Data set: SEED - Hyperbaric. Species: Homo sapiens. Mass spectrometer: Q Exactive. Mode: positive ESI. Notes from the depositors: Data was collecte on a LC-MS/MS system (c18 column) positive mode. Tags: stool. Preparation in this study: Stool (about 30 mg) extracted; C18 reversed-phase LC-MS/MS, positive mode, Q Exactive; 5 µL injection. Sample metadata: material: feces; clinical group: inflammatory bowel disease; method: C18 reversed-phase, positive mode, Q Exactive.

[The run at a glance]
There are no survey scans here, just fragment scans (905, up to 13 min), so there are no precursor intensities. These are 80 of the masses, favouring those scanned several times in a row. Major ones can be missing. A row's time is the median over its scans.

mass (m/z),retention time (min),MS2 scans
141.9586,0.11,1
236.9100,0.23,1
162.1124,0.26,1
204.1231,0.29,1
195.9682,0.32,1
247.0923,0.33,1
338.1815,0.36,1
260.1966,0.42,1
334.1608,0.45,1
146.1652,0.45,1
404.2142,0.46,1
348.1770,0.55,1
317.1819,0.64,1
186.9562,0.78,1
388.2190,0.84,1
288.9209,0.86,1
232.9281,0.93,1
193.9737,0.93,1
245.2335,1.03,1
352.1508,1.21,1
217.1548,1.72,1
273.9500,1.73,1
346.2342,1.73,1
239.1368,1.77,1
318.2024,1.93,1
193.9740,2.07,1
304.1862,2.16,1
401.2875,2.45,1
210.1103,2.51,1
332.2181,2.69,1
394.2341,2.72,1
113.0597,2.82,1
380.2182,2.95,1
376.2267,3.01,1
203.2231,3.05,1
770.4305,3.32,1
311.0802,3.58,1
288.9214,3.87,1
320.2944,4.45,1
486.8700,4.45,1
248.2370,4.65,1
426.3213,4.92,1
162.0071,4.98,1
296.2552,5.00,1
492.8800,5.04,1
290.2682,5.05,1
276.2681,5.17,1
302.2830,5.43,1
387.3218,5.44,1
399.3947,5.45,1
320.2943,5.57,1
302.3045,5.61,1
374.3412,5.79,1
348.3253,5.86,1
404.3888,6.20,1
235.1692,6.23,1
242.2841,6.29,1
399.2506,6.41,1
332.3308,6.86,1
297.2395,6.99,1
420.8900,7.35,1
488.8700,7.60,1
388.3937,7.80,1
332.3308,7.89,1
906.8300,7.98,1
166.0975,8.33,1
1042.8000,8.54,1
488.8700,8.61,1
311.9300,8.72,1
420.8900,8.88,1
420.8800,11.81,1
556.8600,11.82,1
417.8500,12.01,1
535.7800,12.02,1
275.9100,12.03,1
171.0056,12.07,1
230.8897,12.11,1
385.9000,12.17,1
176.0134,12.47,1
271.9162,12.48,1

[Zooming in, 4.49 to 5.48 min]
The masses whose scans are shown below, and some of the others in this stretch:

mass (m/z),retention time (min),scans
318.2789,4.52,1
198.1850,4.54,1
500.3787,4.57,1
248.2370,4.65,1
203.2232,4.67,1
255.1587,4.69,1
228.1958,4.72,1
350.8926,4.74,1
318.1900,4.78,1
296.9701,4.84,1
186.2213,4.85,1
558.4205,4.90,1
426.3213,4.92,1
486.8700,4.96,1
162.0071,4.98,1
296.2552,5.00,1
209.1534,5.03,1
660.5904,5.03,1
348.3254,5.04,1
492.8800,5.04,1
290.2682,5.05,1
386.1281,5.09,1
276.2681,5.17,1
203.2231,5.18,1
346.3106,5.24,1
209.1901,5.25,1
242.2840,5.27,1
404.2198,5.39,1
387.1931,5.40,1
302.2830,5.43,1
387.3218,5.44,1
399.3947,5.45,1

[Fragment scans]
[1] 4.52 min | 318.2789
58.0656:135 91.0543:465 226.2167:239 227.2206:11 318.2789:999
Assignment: Ion formula C21H36NO+; adduct and structure open. Confidence 1.00.
Fragment ions:
- 58.0656 C3H8N+
- 91.0543 C7H7+
- 226.2167 C14H28NO+ (C7H8 lost)
- 318.2789 C21H36NO+ (precursor)

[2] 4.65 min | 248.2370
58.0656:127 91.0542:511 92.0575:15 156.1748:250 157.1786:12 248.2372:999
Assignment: [M]+ of C17H30N, probably Benzyl-dimethyl-octylammonium, CCCCCCCC[N+](C)(C)Cc1ccccc1. Confidence 0.77. Class: Benzene and substituted derivatives.
Fragment ions:
- 58.0656 C3H8N+ dimethyliminium
- 91.0542 C7H7+ benzyl/tropylium
- 156.1748 C10H22N+ (C7H8 lost)
- 248.2372 C17H30N+ (precursor)
Structure candidates for C17H30N [M]+, most likely first:
- Benzyl-dimethyl-octylammonium, CCCCCCCC[N+](C)(C)Cc1ccccc1 (0.77)
- not listed (0.23)

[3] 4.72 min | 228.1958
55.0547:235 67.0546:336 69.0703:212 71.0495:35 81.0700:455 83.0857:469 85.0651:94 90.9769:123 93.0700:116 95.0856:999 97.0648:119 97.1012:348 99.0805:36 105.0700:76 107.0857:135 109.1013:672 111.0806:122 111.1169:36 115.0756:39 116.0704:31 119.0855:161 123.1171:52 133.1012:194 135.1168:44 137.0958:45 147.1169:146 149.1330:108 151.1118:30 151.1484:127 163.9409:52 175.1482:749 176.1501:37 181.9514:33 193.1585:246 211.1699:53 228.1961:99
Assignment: Ion formula C13H26NO2+; adduct and structure open. Confidence 1.00. Class: Fatty Acyls.
Fragment ions:
- 55.0547 C4H7+
- 67.0546 C5H7+
- 69.0703 C5H9+
- 81.0700 C6H9+
- 83.0857 C6H11+
- 85.0651 C5H9O+
- 93.0700 C7H9+
- 95.0856 C7H11+
- 97.0648 C6H9O+
- 97.1012 C7H13+
- 105.0700 C8H9+
- 107.0857 C8H11+
- 109.1013 C8H13+
- 111.0806 C7H11O+
- 119.0855 C9H11+
- 123.1171 C9H15+
- 133.1012 C10H13+
- 135.1168 C10H15+
- 147.1169 C11H15+
- 149.1330 C11H17+
- 151.1484 C11H19+ (C2H7NO2 lost)
- 175.1482 C13H19+ (2 H2O + NH3 lost)
- 193.1585 C13H21O+ (H2O + NH3 lost)
- 211.1699 C13H23O2+ (NH3 lost)
- 228.1961 C13H26NO2+ (precursor)

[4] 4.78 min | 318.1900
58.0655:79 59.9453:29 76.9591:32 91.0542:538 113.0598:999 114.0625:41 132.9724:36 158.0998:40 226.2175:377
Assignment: Formula: undetermined. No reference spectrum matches.

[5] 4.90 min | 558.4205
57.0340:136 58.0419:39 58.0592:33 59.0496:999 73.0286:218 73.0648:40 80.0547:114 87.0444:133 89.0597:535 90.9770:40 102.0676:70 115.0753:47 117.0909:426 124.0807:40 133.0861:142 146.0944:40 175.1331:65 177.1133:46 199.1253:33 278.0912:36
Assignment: [M+NH4]+ of C27H56O10, probably PPG (9), CC(O)COC(C)COC(C)COC(C)COC(C)COC(C)COC(C)COC(C)COC(C)CO. Confidence 0.79. Class: Organooxygen compounds.
Fragment ions:
- 57.0340 C3H5O+
- 59.0496 C3H7O+
- 73.0286 C3H5O2+
- 87.0444 C4H7O2+
- 89.0597 C4H9O2+ (piece *COC(C)CO)
- 115.0753 C6H11O2+
- 117.0909 C6H13O2+
- 133.0861 C6H13O3+
- 175.1331 C9H19O3+
Structure candidates for C27H56O10 [M+NH4]+, most likely first:
- PPG (9), CC(O)COC(C)COC(C)COC(C)COC(C)COC(C)COC(C)COC(C)COC(C)CO (0.79)
- not listed (0.21)

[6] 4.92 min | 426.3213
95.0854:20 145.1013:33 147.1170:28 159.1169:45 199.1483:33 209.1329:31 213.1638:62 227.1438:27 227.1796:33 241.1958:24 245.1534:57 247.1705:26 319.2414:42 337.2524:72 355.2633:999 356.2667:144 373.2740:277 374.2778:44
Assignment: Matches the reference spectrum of cholic acid. Formula C24H40O5, ion [M+NH4]+, structure CC(CCC(=O)O)C1CCC2C3C(O)CC4CC(O)CCC4(C)C3CC(O)C12C. (Steroids and steroid derivatives).
Fragment ions:
- 95.0854 C7H11+
- 145.1013 C11H13+
- 147.1170 C11H15+
- 159.1169 C12H15+
- 199.1483 C15H19+
- 209.1329 C16H17+
- 213.1638 C16H21+
- 227.1438 C16H19O+
- 227.1796 C17H23+
- 337.2524 C24H33O+
- 355.2633 C24H35O2+
- 373.2740 C24H37O3+ (2 H2O + NH3 lost)

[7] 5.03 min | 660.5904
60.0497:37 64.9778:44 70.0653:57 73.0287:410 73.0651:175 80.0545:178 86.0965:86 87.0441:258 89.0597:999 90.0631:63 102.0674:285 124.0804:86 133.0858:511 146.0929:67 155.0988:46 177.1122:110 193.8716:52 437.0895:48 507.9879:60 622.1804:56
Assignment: Formula: undetermined. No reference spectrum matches.

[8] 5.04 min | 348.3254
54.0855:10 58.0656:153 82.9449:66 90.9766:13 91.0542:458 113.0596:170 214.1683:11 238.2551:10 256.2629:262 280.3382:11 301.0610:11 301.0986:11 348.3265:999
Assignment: C23H42NO+; most likely C23H42NO as [M]+. No structure assigned. Confidence 0.95. Class: Benzene and substituted derivatives.
Fragment ions:
- 58.0656 C3H8N+
- 91.0542 C7H7+
- 256.2629 C16H34NO+ (C7H8 lost)
- 348.3265 C23H42NO+ (precursor)
Structure candidates for C23H42NO [M]+, most likely first:
- C[N+](C)(CCCCCCCCCCCCCCO)Cc1ccccc1 (in silico) (0.20)
- not listed (0.80)

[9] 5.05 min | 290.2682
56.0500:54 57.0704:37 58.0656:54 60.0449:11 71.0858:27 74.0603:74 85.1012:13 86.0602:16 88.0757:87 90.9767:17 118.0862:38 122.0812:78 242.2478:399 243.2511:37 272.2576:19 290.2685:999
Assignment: C16H36NO3+; most likely C16H35NO3 as [M+H]+. No structure assigned. Confidence 0.90. Class: Organonitrogen compounds.
Fragment ions:
- 56.0500 C3H6N+
- 57.0704 C4H9+
- 58.0656 C3H8N+
- 71.0858 C5H11+
- 74.0603 C3H8NO+
- 86.0602 C4H8NO+
- 88.0757 C4H10NO+
- 118.0862 C5H12NO2+
- 122.0812 C4H12NO3+
- 242.2478 C15H32NO+ (CH4O2 lost)
- 272.2576 C16H34NO2+ (H2O lost)
- 290.2685 C16H36NO3+ (precursor)
Structure candidates for C16H35NO3 [M+H]+, most likely first:
- N,N-bis(2-hydroxyethyl)dodecan-1-amine oxide, CCCCCCCCCCCC[N+]([O-])(CCO)CCO (0.49)
- not listed (0.51)

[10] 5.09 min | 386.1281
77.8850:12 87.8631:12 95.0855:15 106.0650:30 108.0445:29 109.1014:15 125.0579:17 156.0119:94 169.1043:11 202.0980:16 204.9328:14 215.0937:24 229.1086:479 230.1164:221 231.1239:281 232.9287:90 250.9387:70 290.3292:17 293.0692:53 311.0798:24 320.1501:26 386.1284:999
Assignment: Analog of Sulfapyrazole (Cc1cc(NS(=O)(=O)c2ccc(N)cc2)n(-c2ccccc2)n1); mass difference +57.0215, +C2H3NO. 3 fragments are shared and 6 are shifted. Ion C18H20N5O3S+, neutral C18H19N5O3S. The scaffold is a hypothesis.
Fragment ions:
- 106.0650 C7H8N+
- 108.0445 C6H6NO+
- 156.0119 C6H6NO2S+
- 202.0980 C11H12N3O+
- 215.0937 C11H11N4O+
- 229.1086 C12H13N4O+
- 230.1164 C12H14N4O+•
- 231.1239 C12H15N4O+
- 386.1284 C18H20N5O3S+ (precursor)

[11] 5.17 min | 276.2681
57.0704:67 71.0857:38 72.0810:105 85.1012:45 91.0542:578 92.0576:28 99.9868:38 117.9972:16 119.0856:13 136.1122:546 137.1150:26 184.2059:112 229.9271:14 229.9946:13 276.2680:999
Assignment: Ion formula C19H34N+; adduct and structure open. Confidence 1.00. Class: Benzene and substituted derivatives.
Fragment ions:
- 57.0704 C4H9+
- 71.0857 C5H11+
- 72.0810 C4H10N+
- 85.1012 C6H13+
- 91.0542 C7H7+
- 136.1122 C9H14N+
- 184.2059 C12H26N+ (C7H8 lost)
- 276.2680 C19H34N+ (precursor)

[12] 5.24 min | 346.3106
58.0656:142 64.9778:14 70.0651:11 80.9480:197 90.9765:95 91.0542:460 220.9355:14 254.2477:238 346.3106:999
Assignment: Tentatively CC(=O)CCCCCCCCCCCC[N+](C)(C)Cc1ccccc1 or a related isomer (C23H40NO, [M]+). Confidence 0.60. Class: Benzene and substituted derivatives.
Fragment ions:
- 58.0656 C3H8N+
- 91.0542 C7H7+
- 254.2477 C16H32NO+ (C7H8 lost)
- 346.3106 C23H40NO+ (precursor)

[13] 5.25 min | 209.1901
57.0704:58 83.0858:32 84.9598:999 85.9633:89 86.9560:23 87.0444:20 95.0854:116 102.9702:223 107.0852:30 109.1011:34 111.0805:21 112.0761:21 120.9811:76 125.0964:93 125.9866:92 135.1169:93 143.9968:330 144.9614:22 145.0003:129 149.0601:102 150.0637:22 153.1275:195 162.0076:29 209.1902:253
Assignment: Tentative composition C14H25O+. Some main peaks are unassigned, so the spectrum may be mixed.

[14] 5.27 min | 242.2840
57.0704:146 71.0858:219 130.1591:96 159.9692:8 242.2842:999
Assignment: Ion formula C16H36N+; adduct and structure open. Confidence 1.00.
Fragment ions:
- 57.0704 C4H9+
- 71.0858 C5H11+
- 130.1591 C8H20N+
- 242.2842 C16H36N+ (precursor)

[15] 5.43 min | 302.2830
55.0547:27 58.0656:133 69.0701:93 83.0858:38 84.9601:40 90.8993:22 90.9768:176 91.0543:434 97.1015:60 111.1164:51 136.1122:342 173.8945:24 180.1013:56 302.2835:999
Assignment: Tentative composition C21H36N+. Confidence 0.55.
Fragment ions:
- 55.0547 C4H7+
- 58.0656 C3H8N+
- 69.0701 C5H9+
- 83.0858 C6H11+
- 91.0543 C7H7+
- 97.1015 C7H13+
- 111.1164 C8H15+
- 136.1122 C9H14N+
- 302.2835 C21H36N+ (precursor)

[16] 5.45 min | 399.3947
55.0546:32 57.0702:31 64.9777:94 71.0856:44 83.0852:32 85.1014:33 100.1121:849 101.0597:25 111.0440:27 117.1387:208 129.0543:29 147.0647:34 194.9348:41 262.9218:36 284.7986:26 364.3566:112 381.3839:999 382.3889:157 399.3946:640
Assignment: Ion formula C24H51N2O2+; adduct and structure open. Confidence 1.00. Class: Fatty Acyls.
Fragment ions:
- 71.0856 C5H11+
- 100.1121 C6H14N+
- 117.1387 C6H17N2+
- 364.3566 C24H46NO+ (H2O + NH3 lost)
- 381.3839 C24H49N2O+ (H2O lost)
- 399.3946 C24H51N2O2+ (precursor)

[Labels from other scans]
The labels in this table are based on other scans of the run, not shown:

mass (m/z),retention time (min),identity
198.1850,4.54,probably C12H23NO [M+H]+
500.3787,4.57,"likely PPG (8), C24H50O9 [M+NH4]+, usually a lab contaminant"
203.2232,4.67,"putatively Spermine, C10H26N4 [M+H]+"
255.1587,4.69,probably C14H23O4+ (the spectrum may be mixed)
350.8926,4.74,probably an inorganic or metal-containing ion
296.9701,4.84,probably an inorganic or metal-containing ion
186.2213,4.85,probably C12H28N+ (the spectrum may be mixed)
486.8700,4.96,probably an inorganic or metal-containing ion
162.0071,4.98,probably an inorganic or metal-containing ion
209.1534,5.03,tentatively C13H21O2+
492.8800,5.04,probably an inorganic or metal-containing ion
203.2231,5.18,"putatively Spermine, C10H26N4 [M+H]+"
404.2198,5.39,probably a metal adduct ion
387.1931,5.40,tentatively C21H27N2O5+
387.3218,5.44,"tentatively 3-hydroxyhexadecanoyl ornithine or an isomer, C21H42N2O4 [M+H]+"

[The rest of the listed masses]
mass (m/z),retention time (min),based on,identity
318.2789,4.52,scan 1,C21H36NO+
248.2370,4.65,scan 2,"likely Benzyl-dimethyl-octylammonium, C17H30N [M]+, usually a lab contaminant"
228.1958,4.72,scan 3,C13H26NO2+
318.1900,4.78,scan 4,unknown
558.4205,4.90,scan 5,"likely PPG (9), C27H56O10 [M+NH4]+, usually a lab contaminant"
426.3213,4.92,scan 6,"putatively cholic acid, C24H40O5 [M+NH4]+"
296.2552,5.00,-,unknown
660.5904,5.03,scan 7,unknown
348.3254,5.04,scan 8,probably C23H42NO [M]+
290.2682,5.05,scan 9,probably C16H35NO3 [M+H]+
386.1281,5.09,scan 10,C18H20N5O3S+
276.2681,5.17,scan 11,C19H34N+
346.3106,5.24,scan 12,"tentatively CC(=O)CCCCCCCCCCCC[N+](C)(C)Cc1ccccc1 or an isomer, C23H40NO [M]+, usually a lab contaminant"
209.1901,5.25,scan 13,tentatively C14H25O+ (the spectrum may be mixed)
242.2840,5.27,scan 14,C16H36N+
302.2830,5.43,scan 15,tentatively C21H36N+
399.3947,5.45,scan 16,C24H51N2O2+